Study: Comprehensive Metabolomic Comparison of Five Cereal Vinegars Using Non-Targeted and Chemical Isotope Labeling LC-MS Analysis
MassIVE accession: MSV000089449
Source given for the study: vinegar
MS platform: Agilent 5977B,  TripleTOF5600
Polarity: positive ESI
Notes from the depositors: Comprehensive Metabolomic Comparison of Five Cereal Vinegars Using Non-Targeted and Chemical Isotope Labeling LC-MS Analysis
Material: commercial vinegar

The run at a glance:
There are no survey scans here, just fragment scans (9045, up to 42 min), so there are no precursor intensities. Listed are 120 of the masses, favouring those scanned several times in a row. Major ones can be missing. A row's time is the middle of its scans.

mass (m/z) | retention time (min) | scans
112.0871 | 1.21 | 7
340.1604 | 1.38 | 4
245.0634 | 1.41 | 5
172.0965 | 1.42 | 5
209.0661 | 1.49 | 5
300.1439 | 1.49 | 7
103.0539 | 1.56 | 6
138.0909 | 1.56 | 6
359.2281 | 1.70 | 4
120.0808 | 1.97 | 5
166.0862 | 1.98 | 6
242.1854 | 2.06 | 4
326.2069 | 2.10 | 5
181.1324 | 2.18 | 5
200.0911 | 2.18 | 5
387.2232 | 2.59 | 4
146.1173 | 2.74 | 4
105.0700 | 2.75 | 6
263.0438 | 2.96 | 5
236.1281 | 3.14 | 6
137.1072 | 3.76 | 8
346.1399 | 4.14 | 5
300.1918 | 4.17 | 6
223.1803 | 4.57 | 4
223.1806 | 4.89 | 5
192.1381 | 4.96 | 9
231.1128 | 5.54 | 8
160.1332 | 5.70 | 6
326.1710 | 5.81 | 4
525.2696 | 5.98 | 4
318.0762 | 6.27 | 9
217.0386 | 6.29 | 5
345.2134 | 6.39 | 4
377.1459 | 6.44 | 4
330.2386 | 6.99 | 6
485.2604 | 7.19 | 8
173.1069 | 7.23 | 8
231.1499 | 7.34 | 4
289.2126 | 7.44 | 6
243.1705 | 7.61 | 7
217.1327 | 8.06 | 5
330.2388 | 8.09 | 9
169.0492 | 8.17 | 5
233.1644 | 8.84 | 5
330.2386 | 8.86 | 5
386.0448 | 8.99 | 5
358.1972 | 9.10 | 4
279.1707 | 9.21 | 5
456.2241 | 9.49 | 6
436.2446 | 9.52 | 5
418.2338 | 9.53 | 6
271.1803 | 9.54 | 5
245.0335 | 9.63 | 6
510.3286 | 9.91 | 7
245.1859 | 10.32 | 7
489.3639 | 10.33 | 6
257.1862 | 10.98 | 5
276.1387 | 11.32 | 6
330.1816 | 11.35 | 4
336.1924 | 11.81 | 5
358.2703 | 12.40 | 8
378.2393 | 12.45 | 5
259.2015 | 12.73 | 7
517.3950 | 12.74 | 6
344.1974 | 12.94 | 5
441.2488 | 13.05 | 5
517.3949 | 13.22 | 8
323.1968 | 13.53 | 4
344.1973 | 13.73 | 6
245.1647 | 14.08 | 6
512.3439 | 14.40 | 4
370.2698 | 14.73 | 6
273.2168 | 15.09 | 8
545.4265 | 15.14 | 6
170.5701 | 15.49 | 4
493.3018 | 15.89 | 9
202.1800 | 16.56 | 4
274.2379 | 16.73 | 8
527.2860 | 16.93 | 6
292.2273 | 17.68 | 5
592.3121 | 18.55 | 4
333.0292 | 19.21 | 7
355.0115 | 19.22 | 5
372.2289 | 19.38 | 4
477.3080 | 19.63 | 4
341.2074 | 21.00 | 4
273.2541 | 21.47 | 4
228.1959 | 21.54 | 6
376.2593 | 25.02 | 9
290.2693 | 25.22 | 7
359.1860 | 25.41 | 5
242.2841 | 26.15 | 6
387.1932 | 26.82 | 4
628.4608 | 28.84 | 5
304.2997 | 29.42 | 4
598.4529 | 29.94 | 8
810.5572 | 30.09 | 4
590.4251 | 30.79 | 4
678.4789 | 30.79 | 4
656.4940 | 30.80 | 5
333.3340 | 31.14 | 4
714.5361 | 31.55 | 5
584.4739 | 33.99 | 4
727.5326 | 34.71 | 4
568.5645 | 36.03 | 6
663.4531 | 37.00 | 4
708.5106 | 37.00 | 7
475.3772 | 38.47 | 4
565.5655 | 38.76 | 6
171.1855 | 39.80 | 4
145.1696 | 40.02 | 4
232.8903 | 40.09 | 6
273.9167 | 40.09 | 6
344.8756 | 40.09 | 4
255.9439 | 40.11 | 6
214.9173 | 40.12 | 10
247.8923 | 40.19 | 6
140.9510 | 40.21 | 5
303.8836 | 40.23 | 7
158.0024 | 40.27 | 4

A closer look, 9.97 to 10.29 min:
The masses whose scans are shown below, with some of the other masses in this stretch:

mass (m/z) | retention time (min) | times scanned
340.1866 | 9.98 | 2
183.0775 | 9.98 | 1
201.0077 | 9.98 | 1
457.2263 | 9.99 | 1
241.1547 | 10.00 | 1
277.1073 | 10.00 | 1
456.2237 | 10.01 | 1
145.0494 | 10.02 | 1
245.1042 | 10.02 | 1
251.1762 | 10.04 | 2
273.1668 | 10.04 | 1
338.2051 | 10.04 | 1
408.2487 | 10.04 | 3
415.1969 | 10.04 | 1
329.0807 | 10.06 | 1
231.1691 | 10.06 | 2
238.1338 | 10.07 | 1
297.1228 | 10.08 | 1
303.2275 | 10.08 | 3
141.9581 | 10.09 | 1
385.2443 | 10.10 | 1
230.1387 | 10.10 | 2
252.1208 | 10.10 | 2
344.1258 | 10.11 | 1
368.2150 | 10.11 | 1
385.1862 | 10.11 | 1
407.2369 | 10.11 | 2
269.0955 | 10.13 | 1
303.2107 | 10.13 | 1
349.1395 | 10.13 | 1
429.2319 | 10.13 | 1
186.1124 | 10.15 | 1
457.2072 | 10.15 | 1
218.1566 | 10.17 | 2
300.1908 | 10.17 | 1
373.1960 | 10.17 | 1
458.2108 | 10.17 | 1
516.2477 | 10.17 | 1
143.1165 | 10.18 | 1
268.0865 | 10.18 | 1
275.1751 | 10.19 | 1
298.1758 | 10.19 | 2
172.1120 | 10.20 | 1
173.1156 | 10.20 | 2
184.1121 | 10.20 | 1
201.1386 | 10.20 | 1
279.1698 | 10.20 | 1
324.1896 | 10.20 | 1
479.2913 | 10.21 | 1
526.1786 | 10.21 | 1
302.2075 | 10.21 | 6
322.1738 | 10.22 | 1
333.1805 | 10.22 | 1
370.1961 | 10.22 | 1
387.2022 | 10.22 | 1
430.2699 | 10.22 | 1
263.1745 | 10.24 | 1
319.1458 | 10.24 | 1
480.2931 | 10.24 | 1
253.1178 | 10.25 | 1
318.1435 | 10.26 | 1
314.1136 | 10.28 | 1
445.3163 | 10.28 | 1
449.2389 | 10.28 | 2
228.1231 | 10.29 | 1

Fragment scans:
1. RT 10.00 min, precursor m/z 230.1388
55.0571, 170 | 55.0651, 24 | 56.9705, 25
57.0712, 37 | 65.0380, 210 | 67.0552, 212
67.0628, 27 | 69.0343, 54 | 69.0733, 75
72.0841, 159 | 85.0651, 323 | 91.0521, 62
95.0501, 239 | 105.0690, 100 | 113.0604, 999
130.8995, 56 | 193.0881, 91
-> Composition C11H20NO4+; not identified further. Estimated probability 1.00.
Fragment ions: m/z 65.0380 C5H5+; m/z 67.0552 C5H7+; m/z 69.0343 C4H5O+; m/z 85.0651 C5H9O+; m/z 95.0501 C6H7O+; m/z 105.0690 C8H9+; m/z 113.0604 C6H9O2+

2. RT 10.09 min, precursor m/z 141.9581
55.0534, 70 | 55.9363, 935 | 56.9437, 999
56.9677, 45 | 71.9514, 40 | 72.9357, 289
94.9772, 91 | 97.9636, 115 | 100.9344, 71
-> Likely inorganic or metal-containing ion. Estimated probability 0.80.

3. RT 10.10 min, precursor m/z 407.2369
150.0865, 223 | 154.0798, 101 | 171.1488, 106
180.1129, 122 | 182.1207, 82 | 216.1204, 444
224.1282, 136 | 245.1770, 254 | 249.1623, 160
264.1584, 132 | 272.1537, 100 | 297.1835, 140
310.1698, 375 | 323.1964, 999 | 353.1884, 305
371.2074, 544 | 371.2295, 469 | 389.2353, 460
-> No annotation.

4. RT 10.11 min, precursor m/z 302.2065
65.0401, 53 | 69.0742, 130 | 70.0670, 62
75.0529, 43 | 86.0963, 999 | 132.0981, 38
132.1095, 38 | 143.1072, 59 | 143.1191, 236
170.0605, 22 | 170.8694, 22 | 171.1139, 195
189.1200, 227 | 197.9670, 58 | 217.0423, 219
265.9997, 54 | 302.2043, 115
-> Ion C14H28N3O4+, likely [M+H]+ of C14H27N3O4; structure open. A better scan would help confirm this. Estimated probability 0.92.
Fragment ions: m/z 86.0963 C5H12N+; m/z 143.1072 C8H15O2+; m/z 143.1191 C7H15N2O+; m/z 171.1139 C8H15N2O2+
Ranked candidates for C14H27N3O4 [M+H]+: 0.15 Gly-Ile-Ile, CCC(C)C(NC(=O)C(NC(=O)CN)C(C)CC)C(=O)O; 0.04 Gly-Leu-Ile, CCC(C)C(NC(=O)C(CC(C)C)NC(=O)CN)C(=O)O; 0.04 Gly-Ile-Leu, CCC(C)C(NC(=O)CN)C(=O)NC(CC(C)C)C(=O)O; 0.77 none of these

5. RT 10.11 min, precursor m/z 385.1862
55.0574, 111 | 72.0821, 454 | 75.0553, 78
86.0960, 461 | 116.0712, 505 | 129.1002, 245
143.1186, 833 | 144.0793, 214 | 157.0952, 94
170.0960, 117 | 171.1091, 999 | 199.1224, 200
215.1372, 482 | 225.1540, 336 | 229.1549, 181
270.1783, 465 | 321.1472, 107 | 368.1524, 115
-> Low-mass fragments fit 116.0712 C5H10NO2+, 86.0960 C5H12N+, 75.0553 C2H7N2O+, 72.0821 C4H10N+. Possible markers: 86.0960 (leucine or isoleucine immonium).

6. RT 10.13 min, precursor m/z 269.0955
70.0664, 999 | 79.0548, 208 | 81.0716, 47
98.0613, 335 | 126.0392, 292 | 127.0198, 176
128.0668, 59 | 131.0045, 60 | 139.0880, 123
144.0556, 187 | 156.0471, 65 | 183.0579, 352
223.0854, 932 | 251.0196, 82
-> Low-mass fragments fit 98.0613 C5H8NO+, 79.0548 C6H7+, 70.0664 C4H8N+. Possible markers: 70.0664 (proline immonium).

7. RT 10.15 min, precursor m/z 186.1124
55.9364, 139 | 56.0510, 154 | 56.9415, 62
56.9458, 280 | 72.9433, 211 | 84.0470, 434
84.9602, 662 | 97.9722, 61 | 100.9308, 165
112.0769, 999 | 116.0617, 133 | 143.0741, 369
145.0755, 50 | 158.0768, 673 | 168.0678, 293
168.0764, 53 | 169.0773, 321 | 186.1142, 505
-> Composition C9H16NO3+; not identified further. Much of the strong signal is not assigned to this ion.

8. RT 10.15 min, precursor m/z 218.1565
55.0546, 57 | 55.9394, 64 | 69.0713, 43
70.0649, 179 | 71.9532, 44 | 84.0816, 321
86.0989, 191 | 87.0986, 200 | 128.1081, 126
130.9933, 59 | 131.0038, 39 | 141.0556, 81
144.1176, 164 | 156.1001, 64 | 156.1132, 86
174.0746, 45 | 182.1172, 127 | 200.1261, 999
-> Low-mass fragments fit 128.1081 C7H14NO+, 84.0816 C5H10N+, 70.0649 C4H8N+, 55.0546 C4H7+. Possible markers: 84.0816 (lysine or pipecolate immonium), 70.0649 (proline immonium).

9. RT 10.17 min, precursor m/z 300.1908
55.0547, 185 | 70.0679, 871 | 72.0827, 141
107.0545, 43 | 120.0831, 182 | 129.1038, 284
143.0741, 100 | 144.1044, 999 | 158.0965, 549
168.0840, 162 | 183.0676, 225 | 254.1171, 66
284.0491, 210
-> Low-mass fragments fit 55.0547 C4H7+.

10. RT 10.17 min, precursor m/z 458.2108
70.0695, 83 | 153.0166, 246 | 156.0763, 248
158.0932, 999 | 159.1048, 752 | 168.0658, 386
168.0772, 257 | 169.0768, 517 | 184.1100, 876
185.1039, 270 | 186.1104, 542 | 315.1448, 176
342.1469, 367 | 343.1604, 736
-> Best ion formula, uncertain: C18H33N3NaO9+. Another ion of the same compound would help confirm this. Estimated probability 0.55.
Fragment ions: m/z 153.0166 C5H6NaO4+; m/z 156.0763 C6H10N3O2+; m/z 159.1048 C11H13N+•; m/z 168.0658 C8H10NO3+; m/z 168.0772 C7H10N3O2+; m/z 169.0768 C11H9N2+; m/z 184.1100 C11H15NNa+; m/z 185.1039 C10H14N2Na+; m/z 186.1104 C7H17NNaO3+; m/z 315.1448 C15H23O7+

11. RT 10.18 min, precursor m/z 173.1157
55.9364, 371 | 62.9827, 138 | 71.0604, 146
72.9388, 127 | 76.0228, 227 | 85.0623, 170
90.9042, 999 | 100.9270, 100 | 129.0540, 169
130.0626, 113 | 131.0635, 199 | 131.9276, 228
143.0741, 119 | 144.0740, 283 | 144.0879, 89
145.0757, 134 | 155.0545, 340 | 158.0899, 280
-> No confident match or formula.

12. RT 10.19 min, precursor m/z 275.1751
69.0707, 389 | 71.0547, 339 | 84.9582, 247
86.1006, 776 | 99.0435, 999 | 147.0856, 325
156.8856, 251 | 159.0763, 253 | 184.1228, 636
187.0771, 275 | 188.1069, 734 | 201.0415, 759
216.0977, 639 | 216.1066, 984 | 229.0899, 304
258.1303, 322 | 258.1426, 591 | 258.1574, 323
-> Low-mass fragments fit 69.0707 C5H9+.

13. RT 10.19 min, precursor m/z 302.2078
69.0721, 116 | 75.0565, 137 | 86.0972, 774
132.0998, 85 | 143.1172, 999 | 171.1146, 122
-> Ion C14H28N3O4+, likely [M+H]+ of C14H27N3O4; structure open. Estimated probability 0.99.
Fragment ions: m/z 75.0565 C2H7N2O+; m/z 86.0972 C5H12N+; m/z 143.1172 C7H15N2O+
Ranked candidates for C14H27N3O4 [M+H]+: 0.17 Gly-Ile-Ile, CCC(C)C(NC(=O)C(NC(=O)CN)C(C)CC)C(=O)O; 0.05 Gly-Leu-Ile, CCC(C)C(NC(=O)C(CC(C)C)NC(=O)CN)C(=O)O; 0.04 Gly-Ile-Leu, CCC(C)C(NC(=O)CN)C(=O)NC(CC(C)C)C(=O)O; 0.74 none of these

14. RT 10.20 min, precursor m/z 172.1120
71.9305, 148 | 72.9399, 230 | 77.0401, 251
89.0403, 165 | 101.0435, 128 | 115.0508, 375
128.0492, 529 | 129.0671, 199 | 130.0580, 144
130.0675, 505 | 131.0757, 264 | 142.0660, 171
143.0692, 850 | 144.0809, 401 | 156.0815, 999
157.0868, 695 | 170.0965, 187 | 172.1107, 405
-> Composition C12H14N+; not identified further. May be an in-source fragment. Much of the strong signal is not assigned to this ion.

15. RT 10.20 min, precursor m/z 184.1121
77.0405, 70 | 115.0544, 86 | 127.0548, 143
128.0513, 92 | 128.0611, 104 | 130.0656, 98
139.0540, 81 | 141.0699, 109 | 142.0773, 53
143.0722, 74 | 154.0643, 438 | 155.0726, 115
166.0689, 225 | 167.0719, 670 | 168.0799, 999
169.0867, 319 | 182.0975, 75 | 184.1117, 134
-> Ion C13H14N+, likely [M+H]+ of C13H13N; structure open. Estimated probability 0.93.
Fragment ions: m/z 115.0544 C9H7+ (loss of C4H7N); m/z 127.0548 C10H7+ (loss of C3H7N); m/z 130.0656 C9H8N+ (loss of C4H6); m/z 139.0540 C11H7+ (loss of C2H7N); m/z 141.0699 C11H9+ (loss of C2H5N); m/z 154.0643 C11H8N+ (loss of C2H6); m/z 155.0726 C11H9N+•; m/z 168.0799 C12H10N+ (loss of CH4); m/z 184.1117 C13H14N+ (precursor)

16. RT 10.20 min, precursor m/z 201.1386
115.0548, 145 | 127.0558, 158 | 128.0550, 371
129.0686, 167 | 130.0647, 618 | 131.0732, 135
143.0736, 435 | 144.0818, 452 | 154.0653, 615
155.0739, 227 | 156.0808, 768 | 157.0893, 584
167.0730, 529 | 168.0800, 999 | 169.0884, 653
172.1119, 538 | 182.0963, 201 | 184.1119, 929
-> Elutes with scan 15, and together they fit one molecule, C13H13N, as [M+H]+ there and [M+NH4]+ here. That would make the ion C13H17N2+.
Fragment ions: m/z 115.0548 C9H7+ (loss of C4H10N2); m/z 130.0647 C9H8N+ (loss of C4H9N); m/z 131.0732 C9H9N+•; m/z 143.0736 C10H9N+•; m/z 144.0818 C10H10N+ (loss of C3H7N); m/z 155.0739 C11H9N+•; m/z 156.0808 C11H10N+ (loss of C2H7N); m/z 157.0893 C11H11N+•; m/z 169.0884 C12H11N+•; m/z 172.1119 C12H14N+ (loss of CH3N); m/z 184.1119 C13H14N+ (loss of NH3)

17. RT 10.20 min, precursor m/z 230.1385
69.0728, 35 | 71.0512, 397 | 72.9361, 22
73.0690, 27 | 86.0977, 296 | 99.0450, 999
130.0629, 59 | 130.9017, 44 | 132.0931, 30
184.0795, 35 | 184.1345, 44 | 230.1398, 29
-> Ion C11H20NO4+, likely [M+H]+ of C11H19NO4; structure open. Estimated probability 0.98.
Fragment ions: m/z 86.0977 C5H12N+; m/z 99.0450 C5H7O2+; m/z 184.1345 C10H18NO2+ (loss of CH2O2); m/z 230.1398 C11H20NO4+ (precursor)
Ranked candidates for C11H19NO4 [M+H]+: 0.28 4-methyl-2-(4-oxopentanoylamino)pentanoic acid, CC(=O)CCC(=O)NC(CC(C)C)C(=O)O; 0.72 none of these

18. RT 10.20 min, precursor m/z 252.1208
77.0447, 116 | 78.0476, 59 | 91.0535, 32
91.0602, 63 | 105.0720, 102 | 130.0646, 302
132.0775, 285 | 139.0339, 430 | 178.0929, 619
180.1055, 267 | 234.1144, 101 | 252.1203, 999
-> Elutes with scan 17, and the two masses fit one molecule, C11H19NO4, as [M+H]+ there and [M+Na]+ here. So this ion is probably C11H19NNaO4+.

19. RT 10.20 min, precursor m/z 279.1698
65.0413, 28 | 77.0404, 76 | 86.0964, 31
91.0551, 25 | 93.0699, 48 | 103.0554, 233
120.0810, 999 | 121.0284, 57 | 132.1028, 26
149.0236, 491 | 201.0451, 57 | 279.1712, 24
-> Ion C15H23N2O3+, likely [M+H]+ of C15H22N2O3; structure open. Estimated probability 0.99.
Fragment ions: m/z 93.0699 C7H9+; m/z 103.0554 C8H7+; m/z 120.0810 C8H10N+; m/z 121.0284 C7H5O2+; m/z 149.0236 C8H5O3+; m/z 279.1712 C15H23N2O3+ (precursor)
Ranked candidates for C15H22N2O3 [M+H]+: 0.05 H-Leu-Phe-OH, CC(C)CC(N)C(=O)NC(Cc1ccccc1)C(=O)O; 0.05 H-Phe-Leu-OH, CC(C)CC(NC(=O)C(N)Cc1ccccc1)C(=O)O; 0.90 none of these

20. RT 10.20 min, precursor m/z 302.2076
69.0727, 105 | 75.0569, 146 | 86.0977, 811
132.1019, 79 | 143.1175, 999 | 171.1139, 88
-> Ion C14H28N3O4+, likely [M+H]+ of C14H27N3O4; structure open. Estimated probability 0.99.
Fragment ions: m/z 86.0977 C5H12N+; m/z 132.1019 C6H14NO2+; m/z 143.1175 C7H15N2O+; m/z 171.1139 C8H15N2O2+
Ranked candidates for C14H27N3O4 [M+H]+: 0.17 Gly-Ile-Ile, CCC(C)C(NC(=O)C(NC(=O)CN)C(C)CC)C(=O)O; 0.05 Gly-Leu-Ile, CCC(C)C(NC(=O)C(CC(C)C)NC(=O)CN)C(=O)O; 0.04 Gly-Ile-Leu, CCC(C)C(NC(=O)CN)C(=O)NC(CC(C)C)C(=O)O; 0.74 none of these

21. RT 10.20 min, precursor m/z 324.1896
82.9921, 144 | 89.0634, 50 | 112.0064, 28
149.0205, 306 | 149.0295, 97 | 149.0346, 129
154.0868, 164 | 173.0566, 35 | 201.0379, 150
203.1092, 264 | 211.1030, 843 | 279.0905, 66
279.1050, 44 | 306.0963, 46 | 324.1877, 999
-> Composition C14H27N3NaO4+; not identified further. Another ion of the same compound would help confirm this.

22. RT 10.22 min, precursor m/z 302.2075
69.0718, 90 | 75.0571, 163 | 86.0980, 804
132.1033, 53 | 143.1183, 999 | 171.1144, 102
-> Best ion formula, uncertain: C14H28N3O4+. A better scan would help confirm this.

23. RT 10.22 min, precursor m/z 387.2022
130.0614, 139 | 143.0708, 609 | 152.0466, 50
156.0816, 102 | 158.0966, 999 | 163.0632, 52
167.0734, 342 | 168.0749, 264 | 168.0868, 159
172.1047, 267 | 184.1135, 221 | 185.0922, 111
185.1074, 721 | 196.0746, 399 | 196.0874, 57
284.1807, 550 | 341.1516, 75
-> Best ion formula, uncertain: C20H27N4O4+. Estimated probability 0.64.
Fragment ions: m/z 130.0614 C4H8N3O2+; m/z 143.0708 C7H11O3+; m/z 152.0466 C6H6N3O2+; m/z 156.0816 C11H10N+; m/z 158.0966 C11H12N+; m/z 167.0734 C12H9N+•; m/z 184.1135 C13H14N+; m/z 185.0922 C8H13N2O3+; m/z 185.1074 C12H13N2+; m/z 196.0874 C12H10N3+; m/z 341.1516 C19H21N2O4+ (loss of CH6N2)

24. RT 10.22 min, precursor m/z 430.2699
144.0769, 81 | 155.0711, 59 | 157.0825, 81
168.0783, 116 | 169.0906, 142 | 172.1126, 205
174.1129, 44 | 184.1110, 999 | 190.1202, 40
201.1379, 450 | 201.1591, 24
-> Low-mass fragments fit 172.1126 C12H14N+, 155.0711 C8H11O3+.

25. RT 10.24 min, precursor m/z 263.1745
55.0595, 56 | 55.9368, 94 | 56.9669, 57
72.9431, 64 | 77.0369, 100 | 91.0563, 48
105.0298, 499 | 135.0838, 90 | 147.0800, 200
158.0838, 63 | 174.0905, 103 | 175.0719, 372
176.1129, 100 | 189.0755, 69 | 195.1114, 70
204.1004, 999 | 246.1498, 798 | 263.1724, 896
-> Neutral losses: NH3 to 246.1498, C3H9N to 204.1004.

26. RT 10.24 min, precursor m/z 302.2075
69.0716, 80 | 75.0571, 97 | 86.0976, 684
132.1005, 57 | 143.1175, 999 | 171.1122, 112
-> Ion C14H28N3O4+, likely [M+H]+ of C14H27N3O4; structure open. Estimated probability 0.99.
Fragment ions: m/z 86.0976 C5H12N+; m/z 143.1175 C7H15N2O+; m/z 171.1122 C8H15N2O2+
Ranked candidates for C14H27N3O4 [M+H]+: 0.17 Gly-Ile-Ile, CCC(C)C(NC(=O)C(NC(=O)CN)C(C)CC)C(=O)O; 0.05 Gly-Leu-Ile, CCC(C)C(NC(=O)C(CC(C)C)NC(=O)CN)C(=O)O; 0.04 Gly-Ile-Leu, CCC(C)C(NC(=O)CN)C(=O)NC(CC(C)C)C(=O)O; 0.74 none of these

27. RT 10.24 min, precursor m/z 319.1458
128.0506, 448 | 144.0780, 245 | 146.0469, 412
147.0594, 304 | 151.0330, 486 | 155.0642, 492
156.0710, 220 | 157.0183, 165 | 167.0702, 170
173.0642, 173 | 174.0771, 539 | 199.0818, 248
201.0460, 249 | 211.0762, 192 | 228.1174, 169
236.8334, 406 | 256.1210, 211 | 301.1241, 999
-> Best ion formula, uncertain: C16H20N3O4+. What was isolated is the M+1 isotope of that ion.

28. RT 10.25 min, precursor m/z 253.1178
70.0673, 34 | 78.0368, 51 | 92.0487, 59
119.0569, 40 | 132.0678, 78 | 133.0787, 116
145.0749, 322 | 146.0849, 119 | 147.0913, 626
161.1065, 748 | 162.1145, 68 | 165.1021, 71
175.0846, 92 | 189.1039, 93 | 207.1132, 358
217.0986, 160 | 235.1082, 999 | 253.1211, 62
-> Ion C12H17N2O4+, likely [M+H]+ of C12H16N2O4; structure open. Estimated probability 0.97.
Fragment ions: m/z 92.0487 C6H6N+; m/z 146.0849 C9H10N2+•; m/z 147.0913 C9H11N2+; m/z 161.1065 C10H13N2+ (loss of C2H4O4); m/z 165.1021 C9H13N2O+ (loss of C3H4O3); m/z 189.1039 C11H13N2O+ (loss of CH2O2 + H2O); m/z 207.1132 C11H15N2O2+ (loss of CH2O2); m/z 217.0986 C12H13N2O2+ (loss of 2 H2O); m/z 235.1082 C12H15N2O3+ (loss of H2O); m/z 253.1211 C12H17N2O4+ (precursor)
Ranked candidates for C12H16N2O4 [M+H]+: 0.43 3-ethyl-2,5-pyrazinedipropanoic acid, CCc1nc(CCC(=O)O)cnc1CCC(=O)O; 0.11 Cc1nc(CCC(=O)O)c(C)nc1CCC(=O)O; 0.03 O=C(O)CCCc1cnc(CCCC(=O)O)cn1 (in silico); 0.43 none of these

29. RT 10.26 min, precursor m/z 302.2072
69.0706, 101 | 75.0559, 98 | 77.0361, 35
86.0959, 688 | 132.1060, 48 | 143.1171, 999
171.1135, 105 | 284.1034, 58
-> Ion C14H28N3O4+, likely [M+H]+ of C14H27N3O4; structure open. Estimated probability 0.98.
Fragment ions: m/z 69.0706 C5H9+; m/z 75.0559 C2H7N2O+; m/z 86.0959 C5H12N+; m/z 143.1171 C7H15N2O+; m/z 171.1135 C8H15N2O2+
Ranked candidates for C14H27N3O4 [M+H]+: 0.17 Gly-Ile-Ile, CCC(C)C(NC(=O)C(NC(=O)CN)C(C)CC)C(=O)O; 0.05 Gly-Leu-Ile, CCC(C)C(NC(=O)C(CC(C)C)NC(=O)CN)C(=O)O; 0.04 Gly-Ile-Leu, CCC(C)C(NC(=O)CN)C(=O)NC(CC(C)C)C(=O)O; 0.74 none of these

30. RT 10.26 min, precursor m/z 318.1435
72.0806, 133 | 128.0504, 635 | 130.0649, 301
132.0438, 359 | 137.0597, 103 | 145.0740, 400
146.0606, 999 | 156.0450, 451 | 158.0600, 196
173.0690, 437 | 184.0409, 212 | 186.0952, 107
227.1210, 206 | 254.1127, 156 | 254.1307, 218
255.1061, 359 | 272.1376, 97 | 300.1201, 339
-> Ion C16H20N3O4+, likely [M+H]+ of C16H19N3O4; structure open. Estimated probability 0.85.
Fragment ions: m/z 72.0806 C4H10N+; m/z 128.0504 C9H6N+; m/z 130.0649 C9H8N+; m/z 132.0438 C8H6NO+; m/z 137.0597 C8H9O2+; m/z 146.0606 C9H8NO+; m/z 156.0450 C10H6NO+; m/z 158.0600 C10H8NO+; m/z 184.0409 C11H6NO2+; m/z 254.1127 C11H16N3O4+ (loss of C5H4); m/z 254.1307 C15H16N3O+ (loss of CH2O2 + H2O)

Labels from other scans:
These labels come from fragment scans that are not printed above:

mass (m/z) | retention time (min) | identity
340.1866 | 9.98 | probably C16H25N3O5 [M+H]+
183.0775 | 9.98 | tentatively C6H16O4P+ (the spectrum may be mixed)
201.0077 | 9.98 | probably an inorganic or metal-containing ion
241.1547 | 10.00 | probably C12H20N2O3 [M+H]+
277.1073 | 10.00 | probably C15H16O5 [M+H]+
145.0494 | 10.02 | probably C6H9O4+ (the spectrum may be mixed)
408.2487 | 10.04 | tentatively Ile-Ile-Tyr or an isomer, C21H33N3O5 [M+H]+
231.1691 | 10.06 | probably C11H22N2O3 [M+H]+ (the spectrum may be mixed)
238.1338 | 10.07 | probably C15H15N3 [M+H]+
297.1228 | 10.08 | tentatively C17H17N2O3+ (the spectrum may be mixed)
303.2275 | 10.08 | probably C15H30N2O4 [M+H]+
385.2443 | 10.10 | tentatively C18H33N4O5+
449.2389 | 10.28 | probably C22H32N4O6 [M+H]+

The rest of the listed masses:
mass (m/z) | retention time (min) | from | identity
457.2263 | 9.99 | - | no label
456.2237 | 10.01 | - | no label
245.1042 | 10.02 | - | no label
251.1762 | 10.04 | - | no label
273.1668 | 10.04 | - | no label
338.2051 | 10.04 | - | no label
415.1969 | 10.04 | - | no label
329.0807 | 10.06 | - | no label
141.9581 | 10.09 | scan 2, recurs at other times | probably an inorganic or metal-containing ion (perhaps background, or a peak's tail)
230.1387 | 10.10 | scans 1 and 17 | probably C11H19NO4 [M+H]+
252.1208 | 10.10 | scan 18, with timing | probably [M+Na]+ of the molecule that gives 230.1387 (C11H19NO4)
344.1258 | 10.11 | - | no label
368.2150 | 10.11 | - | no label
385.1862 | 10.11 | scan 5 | no label
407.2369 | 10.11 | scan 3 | no label
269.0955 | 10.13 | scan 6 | no label
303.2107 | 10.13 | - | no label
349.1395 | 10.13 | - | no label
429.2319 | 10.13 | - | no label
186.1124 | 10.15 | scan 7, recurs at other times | probably C9H16NO3+ (the spectrum may be mixed) (perhaps background, or a peak's tail)
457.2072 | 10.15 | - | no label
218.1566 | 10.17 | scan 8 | no label
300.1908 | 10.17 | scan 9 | no label
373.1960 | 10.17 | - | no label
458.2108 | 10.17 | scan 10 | tentatively C18H33N3NaO9+
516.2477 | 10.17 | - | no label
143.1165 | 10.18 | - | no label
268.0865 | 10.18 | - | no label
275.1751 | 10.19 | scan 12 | no label
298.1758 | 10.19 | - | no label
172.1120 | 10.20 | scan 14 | probably C12H14N+ (the spectrum may be mixed)
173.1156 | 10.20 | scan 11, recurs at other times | no label (perhaps background, or a peak's tail)
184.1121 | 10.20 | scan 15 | probably C13H13N [M+H]+
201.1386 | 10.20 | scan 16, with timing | probably [M+NH4]+ of the molecule that gives 184.1121 (C13H13N)
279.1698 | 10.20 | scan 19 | probably C15H22N2O3 [M+H]+
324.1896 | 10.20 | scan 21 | probably C14H27N3NaO4+
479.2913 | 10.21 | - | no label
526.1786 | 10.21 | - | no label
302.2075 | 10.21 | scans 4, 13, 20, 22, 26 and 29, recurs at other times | probably C14H27N3O4 [M+H]+ (perhaps background, or a peak's tail)
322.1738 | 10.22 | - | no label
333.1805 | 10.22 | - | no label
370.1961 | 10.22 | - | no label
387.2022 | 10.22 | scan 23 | tentatively C20H27N4O4+
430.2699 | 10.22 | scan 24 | no label
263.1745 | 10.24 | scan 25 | no label
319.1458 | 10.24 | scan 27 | perhaps an isotope peak of C16H20N3O4+
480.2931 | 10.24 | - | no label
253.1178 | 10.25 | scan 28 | probably C12H16N2O4 [M+H]+
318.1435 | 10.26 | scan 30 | probably C16H19N3O4 [M+H]+
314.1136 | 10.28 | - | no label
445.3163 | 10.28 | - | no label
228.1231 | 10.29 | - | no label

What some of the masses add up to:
- At 10.10 min, 2 masses probably come from one molecule, C11H19NO4: 230.1387 [M+H]+ and 252.1208 [M+Na]+.
- At 10.20 min, 2 masses probably come from one molecule, C13H13N: 184.1121 [M+H]+ and 201.1386 [M+NH4]+.